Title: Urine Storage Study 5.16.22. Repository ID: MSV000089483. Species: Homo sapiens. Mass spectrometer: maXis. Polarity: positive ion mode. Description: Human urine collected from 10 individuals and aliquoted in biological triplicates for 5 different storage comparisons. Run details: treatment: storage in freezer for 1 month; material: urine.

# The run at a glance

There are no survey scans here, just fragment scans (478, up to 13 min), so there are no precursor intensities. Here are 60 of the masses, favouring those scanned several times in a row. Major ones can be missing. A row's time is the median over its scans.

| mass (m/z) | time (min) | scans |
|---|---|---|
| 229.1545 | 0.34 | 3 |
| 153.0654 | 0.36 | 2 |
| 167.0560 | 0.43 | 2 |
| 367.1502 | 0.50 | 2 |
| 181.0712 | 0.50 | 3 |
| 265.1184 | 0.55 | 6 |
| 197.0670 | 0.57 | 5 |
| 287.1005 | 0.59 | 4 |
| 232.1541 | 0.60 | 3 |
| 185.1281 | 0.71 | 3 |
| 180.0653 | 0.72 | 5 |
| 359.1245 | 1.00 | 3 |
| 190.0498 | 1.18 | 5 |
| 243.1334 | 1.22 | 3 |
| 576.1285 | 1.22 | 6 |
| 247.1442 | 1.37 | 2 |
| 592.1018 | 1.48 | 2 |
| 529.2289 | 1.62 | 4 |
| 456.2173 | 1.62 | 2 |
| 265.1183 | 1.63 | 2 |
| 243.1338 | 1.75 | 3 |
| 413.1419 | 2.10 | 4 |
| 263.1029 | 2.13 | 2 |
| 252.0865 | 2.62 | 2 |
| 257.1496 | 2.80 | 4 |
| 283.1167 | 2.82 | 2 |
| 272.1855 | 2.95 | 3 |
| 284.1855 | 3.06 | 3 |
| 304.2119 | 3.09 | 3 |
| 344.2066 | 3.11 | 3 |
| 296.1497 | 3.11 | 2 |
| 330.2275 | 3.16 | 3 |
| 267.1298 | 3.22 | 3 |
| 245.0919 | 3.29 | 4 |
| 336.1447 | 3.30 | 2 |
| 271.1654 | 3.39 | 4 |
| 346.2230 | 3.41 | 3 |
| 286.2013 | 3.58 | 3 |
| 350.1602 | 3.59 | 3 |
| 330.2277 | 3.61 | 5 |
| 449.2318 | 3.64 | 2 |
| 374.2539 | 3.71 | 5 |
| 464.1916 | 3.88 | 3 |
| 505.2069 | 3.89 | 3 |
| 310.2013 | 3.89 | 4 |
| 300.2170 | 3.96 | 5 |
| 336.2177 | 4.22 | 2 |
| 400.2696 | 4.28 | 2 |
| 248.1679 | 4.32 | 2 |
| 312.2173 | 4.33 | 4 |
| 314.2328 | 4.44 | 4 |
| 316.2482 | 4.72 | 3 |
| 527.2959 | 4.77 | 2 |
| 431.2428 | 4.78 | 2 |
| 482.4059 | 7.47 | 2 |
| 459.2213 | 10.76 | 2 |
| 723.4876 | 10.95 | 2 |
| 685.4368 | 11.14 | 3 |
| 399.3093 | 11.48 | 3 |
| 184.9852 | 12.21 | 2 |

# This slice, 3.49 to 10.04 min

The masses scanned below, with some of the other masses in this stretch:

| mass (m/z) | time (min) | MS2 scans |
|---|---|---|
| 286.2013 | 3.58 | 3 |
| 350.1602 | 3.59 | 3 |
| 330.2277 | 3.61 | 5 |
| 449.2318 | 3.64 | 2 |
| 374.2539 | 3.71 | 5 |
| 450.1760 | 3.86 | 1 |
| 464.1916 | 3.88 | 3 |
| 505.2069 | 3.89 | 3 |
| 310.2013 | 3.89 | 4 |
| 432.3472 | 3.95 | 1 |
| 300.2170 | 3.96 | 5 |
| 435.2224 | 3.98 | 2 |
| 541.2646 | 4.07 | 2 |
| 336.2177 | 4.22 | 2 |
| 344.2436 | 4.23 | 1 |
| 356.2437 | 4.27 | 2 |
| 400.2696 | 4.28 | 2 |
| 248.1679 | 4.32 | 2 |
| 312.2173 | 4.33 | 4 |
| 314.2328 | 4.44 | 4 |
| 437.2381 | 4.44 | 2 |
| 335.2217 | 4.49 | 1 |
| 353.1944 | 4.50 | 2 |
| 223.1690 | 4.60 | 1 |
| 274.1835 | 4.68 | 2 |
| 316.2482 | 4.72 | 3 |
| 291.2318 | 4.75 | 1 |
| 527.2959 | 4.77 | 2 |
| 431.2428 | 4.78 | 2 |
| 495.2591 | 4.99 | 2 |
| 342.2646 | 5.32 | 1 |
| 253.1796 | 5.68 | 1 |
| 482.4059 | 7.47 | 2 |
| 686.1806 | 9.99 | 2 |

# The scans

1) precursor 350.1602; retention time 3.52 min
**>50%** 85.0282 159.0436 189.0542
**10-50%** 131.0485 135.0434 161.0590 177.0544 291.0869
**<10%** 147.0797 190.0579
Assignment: Composition C18H24NO6+; not identified further.
Peaks: m/z 189.0542 C11H9O3+ | m/z 177.0544 C10H9O3+ | m/z 161.0590 C10H9O2+ | m/z 159.0436 C10H7O2+ | m/z 147.0797 C10H11O+ | m/z 135.0434 C8H7O2+ | m/z 131.0485 C9H7O+ | m/z 85.0282 C4H5O2+

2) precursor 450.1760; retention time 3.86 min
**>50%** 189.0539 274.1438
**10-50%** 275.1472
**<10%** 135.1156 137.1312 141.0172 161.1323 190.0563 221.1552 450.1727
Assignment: Ion C22H28NO9+, likely [M+H]+ of C22H27NO9; structure open.
Peaks: m/z 450.1727 C22H28NO9+ (precursor) | m/z 274.1438 C16H20NO3+ | m/z 189.0539 C11H9O3+ | m/z 161.1323 C12H17+ | m/z 141.0172 C6H5O4+ | m/z 137.1312 C10H17+ | m/z 135.1156 C10H15+
Candidates for C22H27NO9 [M+H]+, with the chance of each: O=C(O)C1OC(Oc2cc(C=CC=CC(=O)N3CCCCC3)ccc2O)C(O)C(O)C1O 0.19 | O=C(O)C1OC(Oc2ccc(C=CC=CC(=O)N3CCCCC3)cc2O)C(O)C(O)C1O (in silico) 0.07 | something else 0.74

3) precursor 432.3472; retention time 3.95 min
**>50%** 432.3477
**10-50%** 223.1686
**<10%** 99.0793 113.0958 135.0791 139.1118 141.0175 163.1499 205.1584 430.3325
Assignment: Composition C27H46NO3+; not identified further.
Peaks: m/z 432.3477 C27H46NO3+ (precursor) | m/z 223.1686 C14H23O2+ | m/z 205.1584 C14H21O+ | m/z 139.1118 C9H15O+ | m/z 113.0958 C7H13O+ | m/z 99.0793 C6H11O+

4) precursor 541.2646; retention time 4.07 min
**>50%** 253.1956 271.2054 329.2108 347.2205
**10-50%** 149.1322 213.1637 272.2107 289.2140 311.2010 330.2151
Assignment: Ion C27H41O11+, likely [M+H]+ of C27H40O11; structure open. Class: Steroids and steroid derivatives.
Peaks: m/z 347.2205 C21H31O4+ | m/z 329.2108 C21H29O3+ | m/z 311.2010 C21H27O2+ | m/z 271.2054 C19H27O+ | m/z 213.1637 C16H21+ | m/z 149.1322 C11H17+
Candidates for C27H40O11 [M+H]+, with the chance of each: CC12CCC(OC3OC(C(=O)O)C(O)C(O)C3O)CC1CCC1C2C(=O)CC2(C)C1CCC2(O)C(=O)CO 0.14 | CC12CCC(O)CC1CCC1C2C(=O)CC2(C)C1CCC2(O)C(=O)COC1OC(C(=O)O)C(O)C(O)C1O 0.10 | Tetrahydroaldosterone-3-glucuronide, CC12CCC(OC3OC(C(=O)O)C(O)C(O)C3O)CC1CCC1C2C2CC3(C(O)O2)C(C(=O)CO)CCC13 0.07 | something else 0.69

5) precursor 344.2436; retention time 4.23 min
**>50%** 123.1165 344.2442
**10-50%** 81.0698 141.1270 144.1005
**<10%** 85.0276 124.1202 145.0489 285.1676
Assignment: Composition C18H34NO5+; not identified further.
Peaks: m/z 344.2442 C18H34NO5+ (precursor) | m/z 145.0489 C6H9O4+ | m/z 141.1270 C9H17O+ | m/z 123.1165 C9H15+ | m/z 85.0276 C4H5O2+ | m/z 81.0698 C6H9+

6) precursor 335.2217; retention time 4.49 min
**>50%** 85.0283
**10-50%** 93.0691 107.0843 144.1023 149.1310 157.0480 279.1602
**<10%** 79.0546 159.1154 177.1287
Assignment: Tentative composition C20H31O4+. The call may need more than this one scan.
Peaks: m/z 107.0843 C8H11+ | m/z 93.0691 C7H9+ | m/z 85.0283 C4H5O2+ | m/z 79.0546 C6H7+

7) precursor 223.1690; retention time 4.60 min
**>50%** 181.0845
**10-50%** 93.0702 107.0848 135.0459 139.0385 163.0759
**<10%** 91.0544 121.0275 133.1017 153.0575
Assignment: Small ions: 107.0848 C8H11+, 93.0702 C7H9+, 91.0544 C7H7+. Formula: undetermined. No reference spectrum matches.

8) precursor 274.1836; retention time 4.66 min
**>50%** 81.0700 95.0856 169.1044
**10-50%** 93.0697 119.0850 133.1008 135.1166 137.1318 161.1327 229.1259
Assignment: Tentative composition C14H28NO2S+.
Peaks: m/z 229.1259 C12H21O2S+ | m/z 169.1044 C10H17S+ | m/z 161.1327 C12H17+ | m/z 137.1318 C10H17+ | m/z 135.1166 C10H15+ | m/z 133.1008 C10H13+ | m/z 119.0850 C9H11+ | m/z 95.0856 C7H11+ | m/z 93.0697 C7H9+ | m/z 81.0700 C6H9+

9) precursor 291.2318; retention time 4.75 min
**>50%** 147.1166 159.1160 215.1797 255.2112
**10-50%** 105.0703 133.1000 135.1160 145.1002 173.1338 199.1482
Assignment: Ion C19H31O2+, likely [M+H]+ of C19H30O2; structure open. Class: Steroids and steroid derivatives.
Peaks: m/z 255.2112 C19H27+ | m/z 215.1797 C16H23+ | m/z 159.1160 C12H15+ | m/z 147.1166 C11H15+ | m/z 145.1002 C11H13+ | m/z 135.1160 C10H15+ | m/z 133.1000 C10H13+ | m/z 105.0703 C8H9+
Candidates for C19H30O2 [M+H]+, with the chance of each: Androsterone, CC12CCC3C(CCC4CC(O)CCC43C)C1CCC2=O 0.23 | CC12CCC(O)CC1CCC1C3CCC(=O)CC3CCC12 0.06 | 3-Hydroxyandrostan-16-one, CC12CCC3C(CCC4CC(O)CCC43C)C1CC(=O)C2 0.06 | CC12CCC3C(CCC4(C)C(=O)CCC34)C1CCC(O)C2 0.03 | something else 0.62

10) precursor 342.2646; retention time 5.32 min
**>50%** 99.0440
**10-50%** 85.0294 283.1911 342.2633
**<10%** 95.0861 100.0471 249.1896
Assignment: Composition C19H36NO4+; not identified further. Class: Fatty Acyls.
Peaks: m/z 342.2633 C19H36NO4+ (precursor) | m/z 99.0440 C5H7O2+ | m/z 95.0861 C7H11+

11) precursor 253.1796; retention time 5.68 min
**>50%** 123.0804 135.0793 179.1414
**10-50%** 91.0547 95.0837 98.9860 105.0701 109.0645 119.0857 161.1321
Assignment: Tentative composition C15H25O3+. The call may need more than this one scan.
Peaks: m/z 161.1321 C12H17+ | m/z 135.0793 C9H11O+ | m/z 123.0804 C8H11O+ | m/z 119.0857 C9H11+ | m/z 109.0645 C7H9O+ | m/z 105.0701 C8H9+ | m/z 91.0547 C7H7+

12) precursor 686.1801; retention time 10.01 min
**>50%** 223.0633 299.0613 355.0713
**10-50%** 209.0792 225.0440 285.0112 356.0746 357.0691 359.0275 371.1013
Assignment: Reads as siloxane background ion.

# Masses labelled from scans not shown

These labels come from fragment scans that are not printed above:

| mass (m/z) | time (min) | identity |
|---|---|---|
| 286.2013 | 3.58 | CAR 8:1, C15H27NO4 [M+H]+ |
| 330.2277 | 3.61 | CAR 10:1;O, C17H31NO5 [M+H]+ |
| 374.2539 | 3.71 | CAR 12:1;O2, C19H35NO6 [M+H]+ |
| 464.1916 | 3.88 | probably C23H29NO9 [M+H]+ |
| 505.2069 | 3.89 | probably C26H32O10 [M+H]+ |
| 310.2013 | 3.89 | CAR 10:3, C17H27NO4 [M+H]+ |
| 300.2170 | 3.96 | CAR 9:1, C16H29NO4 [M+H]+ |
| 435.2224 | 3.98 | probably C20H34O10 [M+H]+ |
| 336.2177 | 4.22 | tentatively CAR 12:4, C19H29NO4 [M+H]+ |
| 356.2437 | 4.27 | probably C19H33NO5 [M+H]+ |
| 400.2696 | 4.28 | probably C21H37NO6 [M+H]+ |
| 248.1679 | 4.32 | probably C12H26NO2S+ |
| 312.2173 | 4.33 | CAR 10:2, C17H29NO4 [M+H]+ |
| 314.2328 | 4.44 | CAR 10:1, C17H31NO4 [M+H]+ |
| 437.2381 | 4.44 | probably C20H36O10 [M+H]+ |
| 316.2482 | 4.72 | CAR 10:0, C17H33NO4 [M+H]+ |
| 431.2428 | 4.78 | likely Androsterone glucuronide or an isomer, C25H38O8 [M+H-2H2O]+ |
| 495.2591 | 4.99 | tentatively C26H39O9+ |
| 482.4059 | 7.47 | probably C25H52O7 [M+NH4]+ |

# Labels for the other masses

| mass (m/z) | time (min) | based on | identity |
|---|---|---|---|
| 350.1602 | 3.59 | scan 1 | C18H24NO6+ |
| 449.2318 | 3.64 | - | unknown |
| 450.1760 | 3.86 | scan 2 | probably C22H27NO9 [M+H]+ |
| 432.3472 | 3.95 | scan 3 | C27H46NO3+ |
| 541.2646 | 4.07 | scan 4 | probably C27H40O11 [M+H]+ |
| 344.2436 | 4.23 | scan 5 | C18H34NO5+ |
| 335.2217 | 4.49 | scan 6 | tentatively C20H31O4+ |
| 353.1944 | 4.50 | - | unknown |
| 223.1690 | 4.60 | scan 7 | unknown |
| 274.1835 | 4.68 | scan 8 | tentatively C14H28NO2S+ |
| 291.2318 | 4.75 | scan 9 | probably C19H30O2 [M+H]+ |
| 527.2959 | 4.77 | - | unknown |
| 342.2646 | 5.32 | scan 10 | C19H36NO4+ |
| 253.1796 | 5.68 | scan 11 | tentatively C15H25O3+ |
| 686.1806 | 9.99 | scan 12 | probably a siloxane background ion |